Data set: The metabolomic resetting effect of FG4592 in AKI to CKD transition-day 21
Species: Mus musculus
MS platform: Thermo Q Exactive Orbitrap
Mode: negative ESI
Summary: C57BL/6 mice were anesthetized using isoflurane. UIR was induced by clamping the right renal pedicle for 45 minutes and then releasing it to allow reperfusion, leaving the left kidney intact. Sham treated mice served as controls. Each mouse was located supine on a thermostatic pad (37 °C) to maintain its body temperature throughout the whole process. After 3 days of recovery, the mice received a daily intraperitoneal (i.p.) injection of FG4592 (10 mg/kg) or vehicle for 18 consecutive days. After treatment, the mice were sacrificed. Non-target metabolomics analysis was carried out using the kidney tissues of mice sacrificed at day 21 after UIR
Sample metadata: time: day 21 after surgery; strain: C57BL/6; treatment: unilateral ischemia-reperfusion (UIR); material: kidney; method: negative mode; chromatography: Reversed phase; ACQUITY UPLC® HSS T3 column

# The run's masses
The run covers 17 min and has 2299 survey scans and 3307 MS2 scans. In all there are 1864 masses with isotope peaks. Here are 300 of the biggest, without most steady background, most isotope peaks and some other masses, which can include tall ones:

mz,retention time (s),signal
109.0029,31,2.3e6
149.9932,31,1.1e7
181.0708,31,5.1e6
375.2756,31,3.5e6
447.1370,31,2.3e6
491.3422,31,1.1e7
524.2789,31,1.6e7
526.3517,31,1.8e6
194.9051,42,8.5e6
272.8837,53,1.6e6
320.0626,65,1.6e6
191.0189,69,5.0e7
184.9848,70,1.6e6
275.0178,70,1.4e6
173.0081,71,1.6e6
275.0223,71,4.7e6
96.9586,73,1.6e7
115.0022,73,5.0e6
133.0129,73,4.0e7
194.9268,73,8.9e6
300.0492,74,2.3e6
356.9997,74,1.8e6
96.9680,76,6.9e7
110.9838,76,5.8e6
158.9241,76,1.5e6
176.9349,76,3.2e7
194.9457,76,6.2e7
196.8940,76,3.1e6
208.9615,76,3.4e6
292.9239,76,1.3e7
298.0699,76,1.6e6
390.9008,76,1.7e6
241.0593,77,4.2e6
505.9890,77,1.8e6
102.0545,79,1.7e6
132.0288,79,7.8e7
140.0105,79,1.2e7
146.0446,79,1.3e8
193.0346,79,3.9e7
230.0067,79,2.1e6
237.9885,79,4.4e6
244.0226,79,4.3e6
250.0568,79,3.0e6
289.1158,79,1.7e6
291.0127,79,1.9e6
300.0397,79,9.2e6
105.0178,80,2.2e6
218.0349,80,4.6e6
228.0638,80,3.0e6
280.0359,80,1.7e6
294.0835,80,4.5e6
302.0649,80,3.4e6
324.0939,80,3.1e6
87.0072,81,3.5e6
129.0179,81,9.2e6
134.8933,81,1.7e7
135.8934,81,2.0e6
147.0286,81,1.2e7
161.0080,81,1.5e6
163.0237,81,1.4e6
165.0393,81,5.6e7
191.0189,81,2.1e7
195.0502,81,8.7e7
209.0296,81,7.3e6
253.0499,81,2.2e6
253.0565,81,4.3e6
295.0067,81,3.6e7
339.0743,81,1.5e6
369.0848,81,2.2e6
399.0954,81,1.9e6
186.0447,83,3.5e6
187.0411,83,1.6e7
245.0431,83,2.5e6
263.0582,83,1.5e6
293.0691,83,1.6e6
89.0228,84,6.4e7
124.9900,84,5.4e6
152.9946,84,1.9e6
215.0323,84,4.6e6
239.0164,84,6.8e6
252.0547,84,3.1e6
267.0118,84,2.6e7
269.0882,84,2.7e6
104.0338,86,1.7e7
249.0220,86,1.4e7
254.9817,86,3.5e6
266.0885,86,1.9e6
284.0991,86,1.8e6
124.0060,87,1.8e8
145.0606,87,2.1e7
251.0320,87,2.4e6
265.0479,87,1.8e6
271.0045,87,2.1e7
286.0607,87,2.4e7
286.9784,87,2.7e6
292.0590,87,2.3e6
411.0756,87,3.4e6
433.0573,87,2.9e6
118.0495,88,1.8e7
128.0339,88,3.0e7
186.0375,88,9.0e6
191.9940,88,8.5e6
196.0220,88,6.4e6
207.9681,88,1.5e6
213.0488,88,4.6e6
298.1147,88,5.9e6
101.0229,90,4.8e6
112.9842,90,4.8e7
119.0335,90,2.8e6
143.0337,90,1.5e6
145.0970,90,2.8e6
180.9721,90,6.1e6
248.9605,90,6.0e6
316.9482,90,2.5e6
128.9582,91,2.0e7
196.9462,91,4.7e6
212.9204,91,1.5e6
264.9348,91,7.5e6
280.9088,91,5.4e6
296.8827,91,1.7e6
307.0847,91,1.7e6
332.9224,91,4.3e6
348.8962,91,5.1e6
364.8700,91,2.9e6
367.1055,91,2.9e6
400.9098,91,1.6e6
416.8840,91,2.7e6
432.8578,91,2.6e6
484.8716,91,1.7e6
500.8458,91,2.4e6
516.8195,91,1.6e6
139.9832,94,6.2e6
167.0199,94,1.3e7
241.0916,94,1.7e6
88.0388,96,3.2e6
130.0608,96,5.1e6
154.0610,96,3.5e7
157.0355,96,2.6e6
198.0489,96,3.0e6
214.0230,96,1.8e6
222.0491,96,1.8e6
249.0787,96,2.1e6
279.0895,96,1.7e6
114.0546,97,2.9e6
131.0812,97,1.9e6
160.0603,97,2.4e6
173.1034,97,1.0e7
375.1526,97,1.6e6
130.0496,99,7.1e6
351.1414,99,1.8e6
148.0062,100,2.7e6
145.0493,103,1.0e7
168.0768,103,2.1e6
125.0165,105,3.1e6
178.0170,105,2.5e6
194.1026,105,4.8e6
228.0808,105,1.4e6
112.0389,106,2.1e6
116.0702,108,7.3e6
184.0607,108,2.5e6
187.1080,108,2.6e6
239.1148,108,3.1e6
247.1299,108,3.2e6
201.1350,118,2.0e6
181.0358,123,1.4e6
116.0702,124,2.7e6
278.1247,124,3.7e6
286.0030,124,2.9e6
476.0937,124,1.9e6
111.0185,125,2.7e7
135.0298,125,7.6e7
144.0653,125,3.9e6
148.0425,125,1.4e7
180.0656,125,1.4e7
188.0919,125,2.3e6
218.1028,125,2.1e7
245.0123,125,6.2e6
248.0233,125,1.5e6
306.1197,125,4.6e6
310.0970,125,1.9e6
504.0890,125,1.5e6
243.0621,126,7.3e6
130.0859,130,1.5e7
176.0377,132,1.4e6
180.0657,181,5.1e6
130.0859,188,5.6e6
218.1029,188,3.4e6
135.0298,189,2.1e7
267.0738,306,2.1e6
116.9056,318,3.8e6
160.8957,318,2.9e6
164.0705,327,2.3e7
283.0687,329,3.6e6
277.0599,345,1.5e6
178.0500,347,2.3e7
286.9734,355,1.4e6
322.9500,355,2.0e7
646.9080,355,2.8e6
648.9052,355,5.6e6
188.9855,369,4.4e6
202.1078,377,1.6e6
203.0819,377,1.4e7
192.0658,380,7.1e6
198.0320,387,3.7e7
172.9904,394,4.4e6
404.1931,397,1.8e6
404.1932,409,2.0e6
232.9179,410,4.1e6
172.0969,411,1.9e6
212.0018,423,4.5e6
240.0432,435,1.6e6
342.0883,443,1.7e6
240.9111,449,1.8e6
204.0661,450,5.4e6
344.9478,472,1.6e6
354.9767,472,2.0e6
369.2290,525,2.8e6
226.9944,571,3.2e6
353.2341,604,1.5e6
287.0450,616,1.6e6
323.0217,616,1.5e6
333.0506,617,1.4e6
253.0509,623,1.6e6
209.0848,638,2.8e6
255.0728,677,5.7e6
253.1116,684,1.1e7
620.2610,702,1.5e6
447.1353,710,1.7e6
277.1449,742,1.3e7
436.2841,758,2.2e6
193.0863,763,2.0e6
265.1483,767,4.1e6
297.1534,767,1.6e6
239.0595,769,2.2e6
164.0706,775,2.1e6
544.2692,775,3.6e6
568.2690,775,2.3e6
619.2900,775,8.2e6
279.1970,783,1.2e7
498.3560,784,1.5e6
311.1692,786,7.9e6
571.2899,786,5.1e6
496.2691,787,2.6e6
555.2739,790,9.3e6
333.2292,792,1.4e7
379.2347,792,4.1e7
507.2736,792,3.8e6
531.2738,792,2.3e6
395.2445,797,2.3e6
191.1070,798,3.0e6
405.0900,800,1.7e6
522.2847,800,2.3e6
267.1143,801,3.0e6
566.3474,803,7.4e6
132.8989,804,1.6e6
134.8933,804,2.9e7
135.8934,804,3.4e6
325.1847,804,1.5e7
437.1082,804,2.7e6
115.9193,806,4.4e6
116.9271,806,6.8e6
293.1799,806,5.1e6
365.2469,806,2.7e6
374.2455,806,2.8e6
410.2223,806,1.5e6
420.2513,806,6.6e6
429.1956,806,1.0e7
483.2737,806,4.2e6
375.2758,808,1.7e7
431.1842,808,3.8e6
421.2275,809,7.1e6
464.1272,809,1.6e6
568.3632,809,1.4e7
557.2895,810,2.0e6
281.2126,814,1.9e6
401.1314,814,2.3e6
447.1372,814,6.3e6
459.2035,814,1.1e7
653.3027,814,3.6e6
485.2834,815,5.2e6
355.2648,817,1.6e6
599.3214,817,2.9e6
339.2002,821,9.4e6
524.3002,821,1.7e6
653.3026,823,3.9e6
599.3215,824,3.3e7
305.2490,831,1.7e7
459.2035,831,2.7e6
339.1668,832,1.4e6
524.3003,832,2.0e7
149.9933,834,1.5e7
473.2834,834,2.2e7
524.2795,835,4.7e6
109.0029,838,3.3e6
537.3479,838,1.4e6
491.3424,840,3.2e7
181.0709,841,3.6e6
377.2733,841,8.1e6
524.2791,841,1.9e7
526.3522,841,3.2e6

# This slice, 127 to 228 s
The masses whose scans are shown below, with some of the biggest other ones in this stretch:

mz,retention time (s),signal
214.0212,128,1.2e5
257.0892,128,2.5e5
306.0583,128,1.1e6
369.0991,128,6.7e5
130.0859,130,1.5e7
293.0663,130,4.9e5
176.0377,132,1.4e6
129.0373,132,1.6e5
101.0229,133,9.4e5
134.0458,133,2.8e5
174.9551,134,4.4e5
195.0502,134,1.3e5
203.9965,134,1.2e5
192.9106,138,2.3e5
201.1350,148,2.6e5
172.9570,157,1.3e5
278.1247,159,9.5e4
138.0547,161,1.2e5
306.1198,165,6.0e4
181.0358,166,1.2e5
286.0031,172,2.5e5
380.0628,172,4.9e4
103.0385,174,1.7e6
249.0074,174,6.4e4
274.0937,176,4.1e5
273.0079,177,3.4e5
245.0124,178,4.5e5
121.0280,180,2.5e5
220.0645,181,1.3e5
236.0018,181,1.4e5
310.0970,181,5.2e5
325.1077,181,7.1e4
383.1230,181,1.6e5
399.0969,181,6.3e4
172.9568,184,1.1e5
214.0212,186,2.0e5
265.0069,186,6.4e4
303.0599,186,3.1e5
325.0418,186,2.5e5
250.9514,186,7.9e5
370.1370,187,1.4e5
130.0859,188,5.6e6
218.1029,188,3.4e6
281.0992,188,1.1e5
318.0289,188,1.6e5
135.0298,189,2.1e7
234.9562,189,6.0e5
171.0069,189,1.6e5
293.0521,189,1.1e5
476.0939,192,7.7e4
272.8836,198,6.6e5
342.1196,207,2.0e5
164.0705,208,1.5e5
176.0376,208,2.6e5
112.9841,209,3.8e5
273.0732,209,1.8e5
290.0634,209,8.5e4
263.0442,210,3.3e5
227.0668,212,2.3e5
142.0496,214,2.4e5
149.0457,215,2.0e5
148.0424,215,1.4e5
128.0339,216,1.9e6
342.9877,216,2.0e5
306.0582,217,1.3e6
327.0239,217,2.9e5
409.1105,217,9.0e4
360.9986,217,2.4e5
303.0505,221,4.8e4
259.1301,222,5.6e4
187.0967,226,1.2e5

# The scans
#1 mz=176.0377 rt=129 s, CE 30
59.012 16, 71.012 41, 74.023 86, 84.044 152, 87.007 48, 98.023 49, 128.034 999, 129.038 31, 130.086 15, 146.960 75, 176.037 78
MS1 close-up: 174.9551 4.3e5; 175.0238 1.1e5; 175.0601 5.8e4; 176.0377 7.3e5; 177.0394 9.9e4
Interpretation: Ion C6H10NO3S-, likely [M-H]- of C6H11NO3S; structure open. Estimated probability 1.00. Class: Carboxylic acids and derivatives.
Peaks: 176.037: precursor; 128.034: C5H6NO3- loss of CH4S; 98.023: C4H4NO2- loss of C2H6OS; 87.007: C3H3O3- loss of C3H7NS; 84.044: C4H6NO- loss of C2H4O2S; 74.023: C2H4NO2- loss of C4H6OS; 71.012: C3H3O2- loss of C3H7NOS
Candidates for C6H11NO3S [M-H]-, with the chance of each: 2-(3-methylsulfanylpropanoylamino)acetic acid, CSCCC(=O)NCC(=O)O (in silico) 19%; N-formyl-l-methionine, CSCCC(NC=O)C(=O)O 9%; none of these 72%

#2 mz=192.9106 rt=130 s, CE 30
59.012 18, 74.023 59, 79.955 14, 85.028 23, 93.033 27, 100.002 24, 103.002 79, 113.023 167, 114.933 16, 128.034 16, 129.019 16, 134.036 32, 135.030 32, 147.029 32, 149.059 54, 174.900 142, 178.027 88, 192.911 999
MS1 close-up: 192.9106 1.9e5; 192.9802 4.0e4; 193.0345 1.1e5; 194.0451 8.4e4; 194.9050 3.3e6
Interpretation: Neutral losses: H2O to 174.900. No confident formula. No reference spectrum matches. The spectrum may be mixed.

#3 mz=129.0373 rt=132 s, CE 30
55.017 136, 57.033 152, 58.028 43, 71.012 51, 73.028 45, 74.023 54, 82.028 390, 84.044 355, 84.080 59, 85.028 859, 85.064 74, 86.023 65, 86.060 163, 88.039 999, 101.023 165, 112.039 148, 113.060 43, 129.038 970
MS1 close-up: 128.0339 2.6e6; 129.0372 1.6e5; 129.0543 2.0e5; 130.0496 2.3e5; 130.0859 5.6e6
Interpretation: Fragments with one fitting formula: 57.033 C3H5O-, 55.017 C3H3O-. No confident formula. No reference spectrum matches. The spectrum may be mixed.

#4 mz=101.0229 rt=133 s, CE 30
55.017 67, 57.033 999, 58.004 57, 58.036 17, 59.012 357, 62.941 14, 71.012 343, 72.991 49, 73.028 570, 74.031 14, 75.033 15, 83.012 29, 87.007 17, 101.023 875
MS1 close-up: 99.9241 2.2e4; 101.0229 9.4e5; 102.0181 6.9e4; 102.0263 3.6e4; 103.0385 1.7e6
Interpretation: Neutral losses: CO to 73.028, CH2O to 71.012, C2H2O to 59.012, CO2 to 57.033. Fragments with one fitting formula: 73.028 C3H5O2-, 71.012 C3H3O2-, 59.012 C2H3O2-, 57.033 C3H5O-, 55.017 C3H3O-. No confident formula. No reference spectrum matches.

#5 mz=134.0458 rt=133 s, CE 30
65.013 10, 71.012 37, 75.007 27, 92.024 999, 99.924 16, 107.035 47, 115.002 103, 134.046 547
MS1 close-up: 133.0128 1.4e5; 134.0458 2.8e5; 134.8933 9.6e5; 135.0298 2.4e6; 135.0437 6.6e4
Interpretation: Composition C5H4N5-; not identified further. This scan alone may not settle the call. Estimated probability 0.92.
Peaks: 134.046: precursor; 107.035: C4H3N4- loss of HCN; 92.024: C4H2N3- loss of CH2N2

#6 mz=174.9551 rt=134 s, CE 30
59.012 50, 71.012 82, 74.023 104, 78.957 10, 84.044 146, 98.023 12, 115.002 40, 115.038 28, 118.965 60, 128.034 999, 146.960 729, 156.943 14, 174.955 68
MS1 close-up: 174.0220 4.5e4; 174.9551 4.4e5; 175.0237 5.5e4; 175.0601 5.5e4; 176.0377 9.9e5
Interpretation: Composition CH5O6P2-; not identified further. Much of the strong signal is not assigned to this ion.

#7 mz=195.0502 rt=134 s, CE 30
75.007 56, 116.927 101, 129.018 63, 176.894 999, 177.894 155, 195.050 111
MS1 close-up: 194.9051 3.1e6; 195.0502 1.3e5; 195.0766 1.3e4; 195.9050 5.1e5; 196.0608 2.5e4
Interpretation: Best ion formula, uncertain: C6H11O7-. The call may need more than this one scan. The spectrum may be mixed.

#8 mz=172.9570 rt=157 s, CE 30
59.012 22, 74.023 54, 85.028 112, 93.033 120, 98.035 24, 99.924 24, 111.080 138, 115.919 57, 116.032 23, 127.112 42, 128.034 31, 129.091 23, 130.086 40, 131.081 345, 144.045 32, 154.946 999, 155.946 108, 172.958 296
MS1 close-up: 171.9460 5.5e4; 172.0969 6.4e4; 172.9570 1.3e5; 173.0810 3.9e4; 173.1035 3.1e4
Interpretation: Neutral losses: H2O to 154.946. No confident formula. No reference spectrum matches. The spectrum may be mixed.

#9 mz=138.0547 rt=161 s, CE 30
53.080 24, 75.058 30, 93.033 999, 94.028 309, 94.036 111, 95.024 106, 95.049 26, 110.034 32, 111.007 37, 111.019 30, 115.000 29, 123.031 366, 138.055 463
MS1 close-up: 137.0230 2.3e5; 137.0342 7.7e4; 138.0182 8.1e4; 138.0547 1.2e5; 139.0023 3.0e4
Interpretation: Ion C7H8NO2-, likely [M-H]- of C7H9NO2; structure open. Estimated probability 0.95.
Peaks: 138.055: precursor; 94.028: C5H4NO- loss of C2H4O; 93.033: C6H5O- loss of CH3NO

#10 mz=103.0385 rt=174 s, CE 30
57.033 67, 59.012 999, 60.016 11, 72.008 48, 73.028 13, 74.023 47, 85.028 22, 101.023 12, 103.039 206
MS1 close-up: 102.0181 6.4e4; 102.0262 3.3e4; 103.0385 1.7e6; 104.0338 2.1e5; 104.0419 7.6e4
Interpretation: Fragments with one fitting formula: 59.012 C2H3O2-, 57.033 C3H5O-. No confident formula. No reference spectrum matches.

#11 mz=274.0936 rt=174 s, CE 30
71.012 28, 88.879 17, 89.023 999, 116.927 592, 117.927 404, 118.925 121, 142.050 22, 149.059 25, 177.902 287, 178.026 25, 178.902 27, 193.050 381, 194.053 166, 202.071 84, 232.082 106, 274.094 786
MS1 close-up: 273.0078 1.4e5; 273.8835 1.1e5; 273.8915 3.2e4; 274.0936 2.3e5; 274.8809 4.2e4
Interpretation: Neutral losses: C2H2O to 232.082. Fragments with one fitting formula: 89.023 C3H5O3-. No confident formula. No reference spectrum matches.

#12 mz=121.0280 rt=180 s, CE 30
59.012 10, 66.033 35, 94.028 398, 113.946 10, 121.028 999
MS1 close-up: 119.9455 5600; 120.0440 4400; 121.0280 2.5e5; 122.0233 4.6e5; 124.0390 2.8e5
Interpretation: Best ion formula, uncertain: C7H5O2-.

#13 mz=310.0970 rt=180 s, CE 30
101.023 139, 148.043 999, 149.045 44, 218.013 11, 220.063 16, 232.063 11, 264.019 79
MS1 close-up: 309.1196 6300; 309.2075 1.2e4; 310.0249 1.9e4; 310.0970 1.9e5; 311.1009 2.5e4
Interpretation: Ion C11H20NO7S-, likely [M-H]- of C11H21NO7S; structure open. Estimated probability 0.97.
Peaks: 148.043: C5H10NO2S- loss of C6H10O5; 101.023: C4H5O3-

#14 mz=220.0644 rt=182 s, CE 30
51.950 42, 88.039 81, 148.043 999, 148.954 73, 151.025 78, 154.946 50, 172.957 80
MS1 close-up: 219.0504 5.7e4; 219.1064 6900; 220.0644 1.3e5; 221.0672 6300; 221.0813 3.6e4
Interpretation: Composition C8H14NO4S-; not identified further. Estimated probability 0.93.
Peaks: 148.043: C5H10NO2S- loss of C3H4O2; 88.039: C3H6NO2- loss of C5H8O2S

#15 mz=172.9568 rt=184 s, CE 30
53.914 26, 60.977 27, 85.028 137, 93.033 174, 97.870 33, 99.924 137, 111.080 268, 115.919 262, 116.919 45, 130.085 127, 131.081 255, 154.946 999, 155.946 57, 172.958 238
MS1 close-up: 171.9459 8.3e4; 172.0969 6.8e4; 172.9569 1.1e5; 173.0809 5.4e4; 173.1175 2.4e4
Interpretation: Neutral losses: H2O to 154.946. No confident formula. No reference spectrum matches. The spectrum may be mixed.

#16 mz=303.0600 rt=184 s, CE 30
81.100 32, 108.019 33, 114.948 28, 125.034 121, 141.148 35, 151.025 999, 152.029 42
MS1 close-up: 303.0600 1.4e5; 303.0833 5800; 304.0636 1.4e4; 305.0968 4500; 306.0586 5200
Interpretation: Composition C10H7N8O4-; not identified further. Estimated probability 0.94.
Peaks: 151.025: C5H3N4O2- loss of C5H4N4O2

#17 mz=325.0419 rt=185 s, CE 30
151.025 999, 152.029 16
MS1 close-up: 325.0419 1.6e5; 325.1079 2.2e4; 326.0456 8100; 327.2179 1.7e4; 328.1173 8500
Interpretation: Best ion formula, uncertain: C10H6N8NaO4-. This ion alone may not settle the call. Estimated probability 0.88.
Peaks: 151.025: C5H3N4O2- loss of C5H3N4NaO2

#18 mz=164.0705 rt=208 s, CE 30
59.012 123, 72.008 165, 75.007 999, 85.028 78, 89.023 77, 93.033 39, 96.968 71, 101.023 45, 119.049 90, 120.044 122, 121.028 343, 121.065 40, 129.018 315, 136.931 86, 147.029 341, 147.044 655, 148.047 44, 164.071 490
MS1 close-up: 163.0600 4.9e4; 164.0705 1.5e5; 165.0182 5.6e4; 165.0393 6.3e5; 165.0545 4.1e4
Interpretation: Composition C9H10NO2-; not identified further.

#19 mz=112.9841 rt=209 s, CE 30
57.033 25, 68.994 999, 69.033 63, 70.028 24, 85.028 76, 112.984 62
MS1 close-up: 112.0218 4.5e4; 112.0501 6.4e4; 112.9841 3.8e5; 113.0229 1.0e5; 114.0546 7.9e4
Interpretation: Likely Trifluoroacetic acid, O=C(O)C(F)(F)F (C2HF3O2, [M-H]-). Estimated probability 0.81. Class: Carboxylic acids and derivatives.
Peaks: 112.984: precursor; 68.994: CF3- loss of CO2
Candidates for C2HF3O2 [M-H]-, with the chance of each: Trifluoroacetic acid, O=C(O)C(F)(F)F 81%; none of these 19%

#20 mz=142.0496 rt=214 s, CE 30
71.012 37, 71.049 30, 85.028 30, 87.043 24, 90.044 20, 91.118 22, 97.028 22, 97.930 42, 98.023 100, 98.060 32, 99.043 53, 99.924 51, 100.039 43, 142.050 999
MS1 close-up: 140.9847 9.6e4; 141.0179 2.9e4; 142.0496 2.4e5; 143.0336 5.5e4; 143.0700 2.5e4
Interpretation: Ion C6H8NO3-, likely [M-H]- of C6H9NO3; structure open. Estimated probability 0.79.
Peaks: 142.050: precursor; 100.039: C4H6NO2- loss of C2H2O; 99.043: C5H7O2- loss of HNCO; 98.060: C5H8NO- loss of CO2; 98.023: C4H4NO2- loss of C2H4O; 97.028: C5H5O2- loss of CH3NO; 87.043: C4H7O2- loss of C2HNO; 85.028: C4H5O2- loss of C2H3NO; 71.049: C4H7O- loss of C2HNO2; 71.012: C3H3O2- loss of C3H5NO

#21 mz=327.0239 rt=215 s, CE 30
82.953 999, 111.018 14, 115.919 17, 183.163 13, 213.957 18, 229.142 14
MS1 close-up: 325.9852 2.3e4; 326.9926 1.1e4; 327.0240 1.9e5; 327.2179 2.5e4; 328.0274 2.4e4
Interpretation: Ranked ion formulas (unconfirmed): C14H12ClO7- 0.21. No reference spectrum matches.

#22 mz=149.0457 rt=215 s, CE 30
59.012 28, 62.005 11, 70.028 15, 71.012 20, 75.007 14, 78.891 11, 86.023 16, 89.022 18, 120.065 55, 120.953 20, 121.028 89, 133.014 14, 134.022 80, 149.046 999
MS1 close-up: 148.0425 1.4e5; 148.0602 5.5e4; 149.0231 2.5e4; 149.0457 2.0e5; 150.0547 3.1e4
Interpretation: Best ion formula, uncertain: C5H9O5-. This ion alone may not settle the call.

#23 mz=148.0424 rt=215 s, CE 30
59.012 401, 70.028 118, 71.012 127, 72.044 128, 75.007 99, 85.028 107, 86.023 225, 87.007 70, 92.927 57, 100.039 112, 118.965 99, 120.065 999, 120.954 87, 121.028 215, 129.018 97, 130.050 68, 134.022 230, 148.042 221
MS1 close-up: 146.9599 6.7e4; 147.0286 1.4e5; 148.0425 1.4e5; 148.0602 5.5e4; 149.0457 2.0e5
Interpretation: Neutral losses: CH4S to 100.039. Fragments with one fitting formula: 86.023 C3H4NO2-, 72.044 C3H6NO-, 71.012 C3H3O2-, 70.028 C3H4NO-, 59.012 C2H3O2-. No confident formula. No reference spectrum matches.

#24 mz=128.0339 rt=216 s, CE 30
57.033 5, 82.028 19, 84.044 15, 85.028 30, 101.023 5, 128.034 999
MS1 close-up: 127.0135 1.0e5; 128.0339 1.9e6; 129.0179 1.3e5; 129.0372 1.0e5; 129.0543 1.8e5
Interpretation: Best ion formula, uncertain: C5H6NO3-. This scan alone may not settle the call. Estimated probability 0.90.
Peaks: 128.034: precursor; 101.023: C4H5O3- loss of HCN; 85.028: C4H5O2- loss of HNCO; 84.044: C4H6NO- loss of CO2; 82.028: C4H4NO- loss of CH2O2; 57.033: C3H5O- loss of C2HNO2

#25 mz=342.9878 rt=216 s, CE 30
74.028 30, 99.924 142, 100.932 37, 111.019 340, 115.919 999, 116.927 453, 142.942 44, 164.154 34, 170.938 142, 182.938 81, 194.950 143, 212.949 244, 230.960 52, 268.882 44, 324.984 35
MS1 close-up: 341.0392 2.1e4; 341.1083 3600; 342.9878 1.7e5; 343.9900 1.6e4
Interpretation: Reads as inorganic or metal-containing ion. Estimated probability 0.80.

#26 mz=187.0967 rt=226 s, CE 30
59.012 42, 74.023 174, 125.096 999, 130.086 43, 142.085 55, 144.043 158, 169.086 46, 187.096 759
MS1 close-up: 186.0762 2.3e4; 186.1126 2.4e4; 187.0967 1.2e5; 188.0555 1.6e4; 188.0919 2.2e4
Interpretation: Ion C9H15O4-, likely [M-H]- of C9H16O4; structure open. This scan alone may not settle the call. Estimated probability 0.88.
Peaks: 187.096: precursor; 169.086: C9H13O3- loss of H2O; 125.096: C8H13O- loss of CH2O3
Candidates for C9H16O4 [M-H]-, with the chance of each: Azelaic acid, O=C(O)CCCCCCCC(=O)O 40%; none of these 60%

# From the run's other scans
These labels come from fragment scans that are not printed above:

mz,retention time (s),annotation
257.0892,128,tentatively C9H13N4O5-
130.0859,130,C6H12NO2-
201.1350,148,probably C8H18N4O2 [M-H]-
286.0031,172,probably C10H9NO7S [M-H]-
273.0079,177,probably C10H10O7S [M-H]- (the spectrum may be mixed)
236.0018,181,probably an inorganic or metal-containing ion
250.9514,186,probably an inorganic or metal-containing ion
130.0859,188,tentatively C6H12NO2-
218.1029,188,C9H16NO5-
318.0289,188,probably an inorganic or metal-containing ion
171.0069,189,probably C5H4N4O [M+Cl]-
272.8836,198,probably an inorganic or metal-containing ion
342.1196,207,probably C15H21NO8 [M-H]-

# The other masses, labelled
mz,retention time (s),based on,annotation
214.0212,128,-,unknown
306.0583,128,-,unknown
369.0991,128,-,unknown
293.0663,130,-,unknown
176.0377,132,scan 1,probably C6H11NO3S [M-H]-
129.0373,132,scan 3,unknown
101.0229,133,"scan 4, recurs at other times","unknown (perhaps background, or a peak's tail)"
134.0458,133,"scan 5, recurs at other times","probably C5H4N5- (perhaps background, or a peak's tail)"
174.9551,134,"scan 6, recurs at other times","probably CH5O6P2- (the spectrum may be mixed) (perhaps background, or a peak's tail)"
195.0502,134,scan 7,tentatively C6H11O7- (the spectrum may be mixed)
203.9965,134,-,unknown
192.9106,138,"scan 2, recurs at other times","unknown (perhaps background, or a peak's tail)"
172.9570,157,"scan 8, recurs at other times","unknown (perhaps background, or a peak's tail)"
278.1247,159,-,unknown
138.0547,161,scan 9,probably C7H9NO2 [M-H]-
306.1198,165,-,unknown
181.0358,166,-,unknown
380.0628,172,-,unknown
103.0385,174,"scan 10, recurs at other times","unknown (perhaps background, or a peak's tail)"
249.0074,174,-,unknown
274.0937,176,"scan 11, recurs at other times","unknown (perhaps background, or a peak's tail)"
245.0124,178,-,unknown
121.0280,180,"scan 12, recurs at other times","tentatively C7H5O2- (perhaps background, or a peak's tail)"
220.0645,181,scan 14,C8H14NO4S-
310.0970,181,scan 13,probably C11H21NO7S [M-H]-
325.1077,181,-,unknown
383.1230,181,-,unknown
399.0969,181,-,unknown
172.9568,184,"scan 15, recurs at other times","unknown (perhaps background, or a peak's tail)"
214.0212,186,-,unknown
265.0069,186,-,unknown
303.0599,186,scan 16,C10H7N8O4-
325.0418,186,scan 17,tentatively C10H6N8NaO4-
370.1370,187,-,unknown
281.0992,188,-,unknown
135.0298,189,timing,probably [M-H]- of the molecule that gives 171.0069 (C5H4N4O)
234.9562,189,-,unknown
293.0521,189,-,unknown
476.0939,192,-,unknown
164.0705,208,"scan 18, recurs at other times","probably C9H10NO2- (perhaps background, or a peak's tail)"
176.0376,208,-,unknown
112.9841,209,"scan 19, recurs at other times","likely Trifluoroacetic acid, C2HF3O2 [M-H]-, usually a lab contaminant (perhaps background, or a peak's tail)"
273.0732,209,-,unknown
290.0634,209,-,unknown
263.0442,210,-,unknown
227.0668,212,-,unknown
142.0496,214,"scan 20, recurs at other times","probably C6H9NO3 [M-H]- (perhaps background, or a peak's tail)"
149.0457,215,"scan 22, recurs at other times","tentatively C5H9O5- (perhaps background, or a peak's tail)"
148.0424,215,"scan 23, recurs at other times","unknown (perhaps background, or a peak's tail)"
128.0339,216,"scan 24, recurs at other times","tentatively C5H6NO3- (perhaps background, or a peak's tail)"
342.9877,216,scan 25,probably an inorganic or metal-containing ion
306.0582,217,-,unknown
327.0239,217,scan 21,unknown
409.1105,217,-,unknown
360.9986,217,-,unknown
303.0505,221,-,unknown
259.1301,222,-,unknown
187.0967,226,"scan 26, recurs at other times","probably C9H16O4 [M-H]- (perhaps background, or a peak's tail)"

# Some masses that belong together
- At 189 s, 2 masses probably come from one molecule, C5H4N4O: 171.0069 [M+Cl]- and 135.0298 [M-H]-.